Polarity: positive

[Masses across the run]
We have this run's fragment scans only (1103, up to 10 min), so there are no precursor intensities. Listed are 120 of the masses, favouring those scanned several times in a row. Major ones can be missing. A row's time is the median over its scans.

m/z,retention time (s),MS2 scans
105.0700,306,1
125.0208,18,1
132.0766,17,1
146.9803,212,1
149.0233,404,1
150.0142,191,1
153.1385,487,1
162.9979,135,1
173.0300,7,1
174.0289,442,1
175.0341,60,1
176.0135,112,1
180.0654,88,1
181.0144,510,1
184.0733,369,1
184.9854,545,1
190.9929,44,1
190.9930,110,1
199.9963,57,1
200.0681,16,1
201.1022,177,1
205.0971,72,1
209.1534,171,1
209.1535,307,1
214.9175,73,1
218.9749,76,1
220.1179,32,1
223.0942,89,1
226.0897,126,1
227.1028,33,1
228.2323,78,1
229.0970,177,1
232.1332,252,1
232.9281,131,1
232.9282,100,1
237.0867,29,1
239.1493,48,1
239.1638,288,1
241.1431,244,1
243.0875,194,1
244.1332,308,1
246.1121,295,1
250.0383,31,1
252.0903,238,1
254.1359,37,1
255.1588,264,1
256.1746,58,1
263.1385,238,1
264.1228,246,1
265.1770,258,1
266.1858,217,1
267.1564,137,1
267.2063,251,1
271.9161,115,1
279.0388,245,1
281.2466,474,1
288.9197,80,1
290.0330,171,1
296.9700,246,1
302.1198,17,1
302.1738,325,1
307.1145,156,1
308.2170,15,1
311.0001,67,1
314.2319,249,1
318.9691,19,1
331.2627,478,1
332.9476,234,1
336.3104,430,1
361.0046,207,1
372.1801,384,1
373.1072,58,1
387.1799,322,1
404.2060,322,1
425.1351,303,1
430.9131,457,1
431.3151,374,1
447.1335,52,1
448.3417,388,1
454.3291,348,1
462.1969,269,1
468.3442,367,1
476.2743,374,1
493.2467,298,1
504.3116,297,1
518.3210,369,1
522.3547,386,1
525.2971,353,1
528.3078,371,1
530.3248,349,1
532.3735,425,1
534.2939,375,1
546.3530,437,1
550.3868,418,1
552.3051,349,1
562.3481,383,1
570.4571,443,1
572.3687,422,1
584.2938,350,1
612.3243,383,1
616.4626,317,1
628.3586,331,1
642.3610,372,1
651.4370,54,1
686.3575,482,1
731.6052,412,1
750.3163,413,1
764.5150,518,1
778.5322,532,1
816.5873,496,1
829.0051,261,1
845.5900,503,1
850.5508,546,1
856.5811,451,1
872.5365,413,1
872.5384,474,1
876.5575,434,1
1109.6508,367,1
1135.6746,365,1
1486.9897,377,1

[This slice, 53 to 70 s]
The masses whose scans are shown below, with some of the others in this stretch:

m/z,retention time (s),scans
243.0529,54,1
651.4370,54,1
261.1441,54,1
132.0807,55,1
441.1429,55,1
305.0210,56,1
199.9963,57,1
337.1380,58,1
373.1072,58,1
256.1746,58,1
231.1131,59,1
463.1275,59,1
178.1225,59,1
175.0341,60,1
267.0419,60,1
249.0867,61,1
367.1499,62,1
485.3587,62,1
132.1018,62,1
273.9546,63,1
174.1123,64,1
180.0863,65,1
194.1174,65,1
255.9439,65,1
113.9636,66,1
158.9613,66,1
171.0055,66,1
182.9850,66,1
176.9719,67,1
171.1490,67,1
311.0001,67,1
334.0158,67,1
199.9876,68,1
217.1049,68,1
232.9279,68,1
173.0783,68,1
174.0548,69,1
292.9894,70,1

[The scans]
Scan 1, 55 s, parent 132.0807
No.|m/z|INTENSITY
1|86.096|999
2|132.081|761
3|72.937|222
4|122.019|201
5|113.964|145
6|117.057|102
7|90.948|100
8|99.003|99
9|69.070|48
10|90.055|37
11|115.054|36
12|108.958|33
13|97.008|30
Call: Ion formula probably C9H10N+. Some main peaks are unassigned, so the spectrum may be mixed.

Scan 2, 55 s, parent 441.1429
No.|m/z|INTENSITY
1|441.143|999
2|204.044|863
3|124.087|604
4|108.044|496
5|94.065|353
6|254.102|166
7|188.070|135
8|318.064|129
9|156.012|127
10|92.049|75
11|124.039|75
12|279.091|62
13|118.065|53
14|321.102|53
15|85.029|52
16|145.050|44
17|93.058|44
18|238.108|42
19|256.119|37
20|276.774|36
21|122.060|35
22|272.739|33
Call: Fragments: 124.087 C6H10N3+, 108.044 C6H6NO+. Likely Cc1cc(C)nc(NS(=O)(=O)c2ccc(NC3OC(CO)C(O)C(O)C3O)cc2)n1 (C18H24N4O7S, [M+H]+). Estimated probability 0.72. Likely class: Benzene and substituted derivatives.
Chance of each structure for C18H24N4O7S [M+H]+:
Cc1cc(C)nc(NS(=O)(=O)c2ccc(NC3OC(CO)C(O)C(O)C3O)cc2)n1 (0.72)
other (0.28)

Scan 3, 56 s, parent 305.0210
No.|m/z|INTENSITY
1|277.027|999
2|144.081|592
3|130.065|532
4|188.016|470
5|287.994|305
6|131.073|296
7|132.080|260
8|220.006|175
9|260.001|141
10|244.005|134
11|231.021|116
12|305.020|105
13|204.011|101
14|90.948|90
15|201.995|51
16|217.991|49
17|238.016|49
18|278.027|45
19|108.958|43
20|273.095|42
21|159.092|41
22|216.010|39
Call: Reads as iron adduct ion (FeC12H13N2O4+). Estimated probability 0.71.

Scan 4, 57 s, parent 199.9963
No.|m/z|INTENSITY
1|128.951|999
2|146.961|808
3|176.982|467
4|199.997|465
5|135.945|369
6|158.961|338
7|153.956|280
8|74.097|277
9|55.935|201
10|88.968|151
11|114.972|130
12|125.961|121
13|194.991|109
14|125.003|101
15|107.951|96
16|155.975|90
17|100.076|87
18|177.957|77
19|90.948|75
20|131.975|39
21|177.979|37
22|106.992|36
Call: Reads as inorganic or metal-containing ion. Estimated probability 0.80.

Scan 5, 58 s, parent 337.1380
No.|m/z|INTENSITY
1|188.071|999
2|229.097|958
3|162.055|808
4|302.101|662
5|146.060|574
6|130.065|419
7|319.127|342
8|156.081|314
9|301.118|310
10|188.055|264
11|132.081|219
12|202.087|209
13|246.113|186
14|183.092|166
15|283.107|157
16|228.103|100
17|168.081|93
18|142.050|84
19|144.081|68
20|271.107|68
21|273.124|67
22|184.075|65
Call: Fragment formulas: 229.097 C13H13N2O2+, 188.071 C11H10NO2+, 162.055 C9H8NO2+. C16H21N2O6+; most likely C16H20N2O6 as [M+H]+. No structure assigned. Estimated probability 0.94.

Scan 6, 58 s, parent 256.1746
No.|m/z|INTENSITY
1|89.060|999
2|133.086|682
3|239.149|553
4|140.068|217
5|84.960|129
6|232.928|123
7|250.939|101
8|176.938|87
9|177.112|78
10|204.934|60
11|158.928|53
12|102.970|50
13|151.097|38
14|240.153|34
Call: Fragments: 239.149 C10H23O6+, 177.112 C8H17O4+, 133.086 C6H13O3+, 89.060 C4H9O2+. Likely pentaethylene glycol, OCCOCCOCCOCCOCCO (C10H22O6, [M+NH4]+). Estimated probability 0.83.
Chance of each structure for C10H22O6 [M+NH4]+:
pentaethylene glycol, OCCOCCOCCOCCOCCO (0.83)
other (0.17)

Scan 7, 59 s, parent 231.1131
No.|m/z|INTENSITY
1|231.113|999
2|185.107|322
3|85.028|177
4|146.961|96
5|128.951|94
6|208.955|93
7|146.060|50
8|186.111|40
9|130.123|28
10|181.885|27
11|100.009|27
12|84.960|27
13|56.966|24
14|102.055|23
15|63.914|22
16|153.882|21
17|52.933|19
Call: Assigned product ions: 185.107 C12H13N2+, 146.060 C9H8NO+, 102.055 C4H8NO2+, 85.028 C4H5O2+. Ion formula probably C13H15N2O2+. Estimated probability 0.86.
Chance of each structure for C13H14N2O2 [M+H]+:
Tetrahydroharman-3-carboxylic acid, CC1NC(C(=O)O)Cc2c1[nH]c1ccccc21 (0.27)
other (0.73)

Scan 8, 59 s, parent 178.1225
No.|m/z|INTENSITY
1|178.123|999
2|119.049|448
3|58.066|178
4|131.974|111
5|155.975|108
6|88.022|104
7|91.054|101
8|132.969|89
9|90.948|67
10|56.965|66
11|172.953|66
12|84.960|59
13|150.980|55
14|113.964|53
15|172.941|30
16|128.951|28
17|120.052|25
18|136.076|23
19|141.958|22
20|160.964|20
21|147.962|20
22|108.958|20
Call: Peaks explained: 119.049 C8H7O+, 91.054 C7H7+, 58.066 C3H8N+. Ion formula C11H16NO+; adduct and structure open.

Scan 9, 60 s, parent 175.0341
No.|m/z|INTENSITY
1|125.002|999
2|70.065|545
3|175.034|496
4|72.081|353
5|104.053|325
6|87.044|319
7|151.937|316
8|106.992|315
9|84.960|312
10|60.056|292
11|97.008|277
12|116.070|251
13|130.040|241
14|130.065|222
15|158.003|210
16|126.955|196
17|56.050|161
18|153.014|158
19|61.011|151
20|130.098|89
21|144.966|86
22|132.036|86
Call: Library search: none. No confident formula.

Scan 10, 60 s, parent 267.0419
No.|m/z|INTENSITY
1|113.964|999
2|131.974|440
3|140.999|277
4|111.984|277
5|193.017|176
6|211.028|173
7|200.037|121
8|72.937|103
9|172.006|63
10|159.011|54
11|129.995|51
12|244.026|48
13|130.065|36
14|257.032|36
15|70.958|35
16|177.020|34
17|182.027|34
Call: Reads as iron adduct ion (FeC10H15N2O3+). Estimated probability 0.91.

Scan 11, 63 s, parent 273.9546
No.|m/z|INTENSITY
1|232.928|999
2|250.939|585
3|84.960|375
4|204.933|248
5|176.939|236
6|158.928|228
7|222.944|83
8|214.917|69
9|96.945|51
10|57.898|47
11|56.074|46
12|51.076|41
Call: Reads as inorganic or metal-containing ion. Estimated probability 0.80.

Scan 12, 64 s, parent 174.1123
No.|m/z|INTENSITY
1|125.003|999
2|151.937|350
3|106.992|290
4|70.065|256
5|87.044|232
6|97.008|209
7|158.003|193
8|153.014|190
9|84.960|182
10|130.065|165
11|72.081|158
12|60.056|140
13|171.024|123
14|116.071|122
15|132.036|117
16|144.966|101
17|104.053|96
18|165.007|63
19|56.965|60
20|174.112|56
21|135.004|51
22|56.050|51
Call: Ion formula probably C8H16NO3+. A better scan would help confirm this. Some main peaks are unassigned, so the spectrum may be mixed.

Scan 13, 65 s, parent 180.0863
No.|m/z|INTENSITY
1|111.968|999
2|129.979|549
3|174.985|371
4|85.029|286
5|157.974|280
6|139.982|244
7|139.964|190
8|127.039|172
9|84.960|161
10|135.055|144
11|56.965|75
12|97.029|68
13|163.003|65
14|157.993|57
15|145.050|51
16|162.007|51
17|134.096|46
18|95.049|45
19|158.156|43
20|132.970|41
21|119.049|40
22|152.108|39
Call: Assigned ions: 127.039 C6H7O3+, 97.029 C5H5O2+, 85.029 C4H5O2+. Ion formula probably C6H14NO5+. Some main peaks are unassigned, so the spectrum may be mixed.

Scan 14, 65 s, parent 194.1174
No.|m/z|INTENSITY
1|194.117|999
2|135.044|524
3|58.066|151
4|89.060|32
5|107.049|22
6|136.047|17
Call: Tentatively (4-carboxyphenyl)methyl-trimethylazanium, C[N+](C)(C)Cc1ccc(C(=O)O)cc1 (C11H16NO2, [M]+). Estimated probability 0.57.
Chance of each structure for C11H16NO2 [M]+:
(4-carboxyphenyl)methyl-trimethylazanium, C[N+](C)(C)Cc1ccc(C(=O)O)cc1 (0.57)
(3-carboxyphenyl)methyl-trimethylazanium, C[N+](C)(C)Cc1cccc(C(=O)O)c1 (0.06)
other (0.37)

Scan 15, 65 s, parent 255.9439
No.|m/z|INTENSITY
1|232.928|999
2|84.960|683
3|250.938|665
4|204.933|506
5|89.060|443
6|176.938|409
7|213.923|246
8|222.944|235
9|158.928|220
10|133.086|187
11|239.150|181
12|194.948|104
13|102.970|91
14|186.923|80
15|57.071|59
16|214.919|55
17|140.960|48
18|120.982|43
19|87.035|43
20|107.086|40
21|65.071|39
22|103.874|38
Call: Reads as inorganic or metal-containing ion. Estimated probability 0.80.

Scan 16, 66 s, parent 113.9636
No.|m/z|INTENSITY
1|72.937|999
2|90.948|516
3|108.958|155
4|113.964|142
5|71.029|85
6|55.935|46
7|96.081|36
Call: Reads as iron adduct ion (FeC2H4NO+). Estimated probability 0.97.

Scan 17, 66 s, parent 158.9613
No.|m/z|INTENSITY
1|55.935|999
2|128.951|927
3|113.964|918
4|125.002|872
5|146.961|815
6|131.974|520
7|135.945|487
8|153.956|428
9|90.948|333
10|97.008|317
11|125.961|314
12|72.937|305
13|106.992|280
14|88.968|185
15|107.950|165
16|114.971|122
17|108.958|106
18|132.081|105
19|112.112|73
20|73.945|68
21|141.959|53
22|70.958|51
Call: Reads as inorganic or metal-containing ion. Estimated probability 0.80.

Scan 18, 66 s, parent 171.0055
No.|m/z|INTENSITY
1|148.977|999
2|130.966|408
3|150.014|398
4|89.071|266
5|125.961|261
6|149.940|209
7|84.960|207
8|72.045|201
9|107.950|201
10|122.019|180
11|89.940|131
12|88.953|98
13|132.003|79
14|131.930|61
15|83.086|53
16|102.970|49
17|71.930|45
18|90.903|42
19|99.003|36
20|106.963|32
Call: Reads as inorganic or metal-containing ion. Estimated probability 0.80.

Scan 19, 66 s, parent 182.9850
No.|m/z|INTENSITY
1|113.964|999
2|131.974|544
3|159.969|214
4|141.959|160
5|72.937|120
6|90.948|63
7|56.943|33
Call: Reads as inorganic or metal-containing ion. Estimated probability 0.80.

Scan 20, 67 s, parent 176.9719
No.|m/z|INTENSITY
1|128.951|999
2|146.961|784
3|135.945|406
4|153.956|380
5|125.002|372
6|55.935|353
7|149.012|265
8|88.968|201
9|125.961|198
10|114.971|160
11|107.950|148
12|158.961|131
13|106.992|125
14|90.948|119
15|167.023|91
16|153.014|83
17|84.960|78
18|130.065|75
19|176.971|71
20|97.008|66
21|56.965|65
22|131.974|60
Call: Reads as inorganic or metal-containing ion. Estimated probability 0.80.

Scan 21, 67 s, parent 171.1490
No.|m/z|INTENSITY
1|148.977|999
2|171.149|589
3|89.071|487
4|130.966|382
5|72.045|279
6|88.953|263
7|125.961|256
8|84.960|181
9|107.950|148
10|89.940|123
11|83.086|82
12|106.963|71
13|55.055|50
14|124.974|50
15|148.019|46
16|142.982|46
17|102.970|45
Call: Assigned ions: 89.071 C3H9N2O+, 83.086 C6H11+, 72.045 C3H6NO+, 55.055 C4H7+. Ion formula probably C9H19N2O+. Some main peaks are unassigned, so the spectrum may be mixed.

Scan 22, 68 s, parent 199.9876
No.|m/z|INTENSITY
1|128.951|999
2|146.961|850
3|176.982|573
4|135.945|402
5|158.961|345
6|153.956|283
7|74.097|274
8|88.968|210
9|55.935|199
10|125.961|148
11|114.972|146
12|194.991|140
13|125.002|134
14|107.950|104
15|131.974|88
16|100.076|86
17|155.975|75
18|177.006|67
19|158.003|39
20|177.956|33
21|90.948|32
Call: Reads as inorganic or metal-containing ion. Estimated probability 0.80.

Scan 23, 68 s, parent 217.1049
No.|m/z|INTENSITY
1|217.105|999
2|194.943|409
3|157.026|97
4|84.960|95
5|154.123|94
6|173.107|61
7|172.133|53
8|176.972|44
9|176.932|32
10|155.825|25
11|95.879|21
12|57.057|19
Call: Reads as inorganic or metal-containing ion. A better scan would help confirm this. Estimated probability 0.78.

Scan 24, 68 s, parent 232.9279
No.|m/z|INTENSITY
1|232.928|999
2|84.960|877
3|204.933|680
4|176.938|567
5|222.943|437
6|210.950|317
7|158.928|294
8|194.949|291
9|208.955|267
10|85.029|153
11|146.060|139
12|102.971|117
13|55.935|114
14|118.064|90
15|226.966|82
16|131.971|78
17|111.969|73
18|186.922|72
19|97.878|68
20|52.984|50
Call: Reads as inorganic or metal-containing ion. Estimated probability 0.80.

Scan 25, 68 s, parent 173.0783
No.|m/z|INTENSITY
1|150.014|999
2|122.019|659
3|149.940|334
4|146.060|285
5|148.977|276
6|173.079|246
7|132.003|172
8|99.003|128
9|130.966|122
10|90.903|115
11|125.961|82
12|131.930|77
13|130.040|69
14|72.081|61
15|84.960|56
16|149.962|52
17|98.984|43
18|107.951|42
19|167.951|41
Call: Ion formula probably C6H14NaO4+. The call may need more than this one scan. Some main peaks are unassigned, so the spectrum may be mixed.

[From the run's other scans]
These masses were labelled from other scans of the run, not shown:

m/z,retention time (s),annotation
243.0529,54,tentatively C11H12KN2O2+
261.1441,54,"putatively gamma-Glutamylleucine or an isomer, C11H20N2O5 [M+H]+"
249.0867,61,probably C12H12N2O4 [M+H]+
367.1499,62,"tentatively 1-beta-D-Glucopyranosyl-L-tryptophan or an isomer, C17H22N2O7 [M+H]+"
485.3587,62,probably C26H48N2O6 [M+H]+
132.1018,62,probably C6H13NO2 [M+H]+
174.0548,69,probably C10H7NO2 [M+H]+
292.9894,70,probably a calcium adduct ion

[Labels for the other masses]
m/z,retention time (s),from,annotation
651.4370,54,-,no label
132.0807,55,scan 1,tentatively C9H10N+ (the spectrum may be mixed)
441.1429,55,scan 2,"likely Cc1cc(C)nc(NS(=O)(=O)c2ccc(NC3OC(CO)C(O)C(O)C3O)cc2)n1, C18H24N4O7S [M+H]+"
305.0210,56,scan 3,probably an iron adduct ion
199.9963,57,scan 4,probably an inorganic or metal-containing ion
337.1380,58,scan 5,probably C16H20N2O6 [M+H]+
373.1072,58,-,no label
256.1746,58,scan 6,"likely pentaethylene glycol, C10H22O6 [M+NH4]+, usually a lab contaminant"
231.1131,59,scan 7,tentatively C13H15N2O2+
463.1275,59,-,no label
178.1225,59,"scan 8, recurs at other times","probably C11H16NO+ (perhaps background, or a peak's tail)"
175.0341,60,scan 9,no label
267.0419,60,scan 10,probably an iron adduct ion
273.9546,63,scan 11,probably an inorganic or metal-containing ion
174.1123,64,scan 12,tentatively C8H16NO3+ (the spectrum may be mixed)
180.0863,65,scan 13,tentatively C6H14NO5+ (the spectrum may be mixed)
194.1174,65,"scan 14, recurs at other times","tentatively (4-carboxyphenyl)methyl-trimethylazanium, C11H16NO2 [M]+, usually a lab contaminant (perhaps background, or a peak's tail)"
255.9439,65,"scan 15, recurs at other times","probably an inorganic or metal-containing ion (perhaps background, or a peak's tail)"
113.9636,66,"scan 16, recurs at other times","probably an iron adduct ion (perhaps background, or a peak's tail)"
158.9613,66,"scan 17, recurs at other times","probably an inorganic or metal-containing ion (perhaps background, or a peak's tail)"
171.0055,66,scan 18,probably an inorganic or metal-containing ion
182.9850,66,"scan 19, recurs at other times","probably an inorganic or metal-containing ion (perhaps background, or a peak's tail)"
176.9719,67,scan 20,probably an inorganic or metal-containing ion
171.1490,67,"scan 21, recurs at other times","tentatively C9H19N2O+ (the spectrum may be mixed) (perhaps background, or a peak's tail)"
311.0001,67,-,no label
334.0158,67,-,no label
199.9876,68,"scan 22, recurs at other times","probably an inorganic or metal-containing ion (perhaps background, or a peak's tail)"
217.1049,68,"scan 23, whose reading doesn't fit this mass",no label
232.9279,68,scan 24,probably an inorganic or metal-containing ion
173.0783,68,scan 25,tentatively C6H14NaO4+ (the spectrum may be mixed)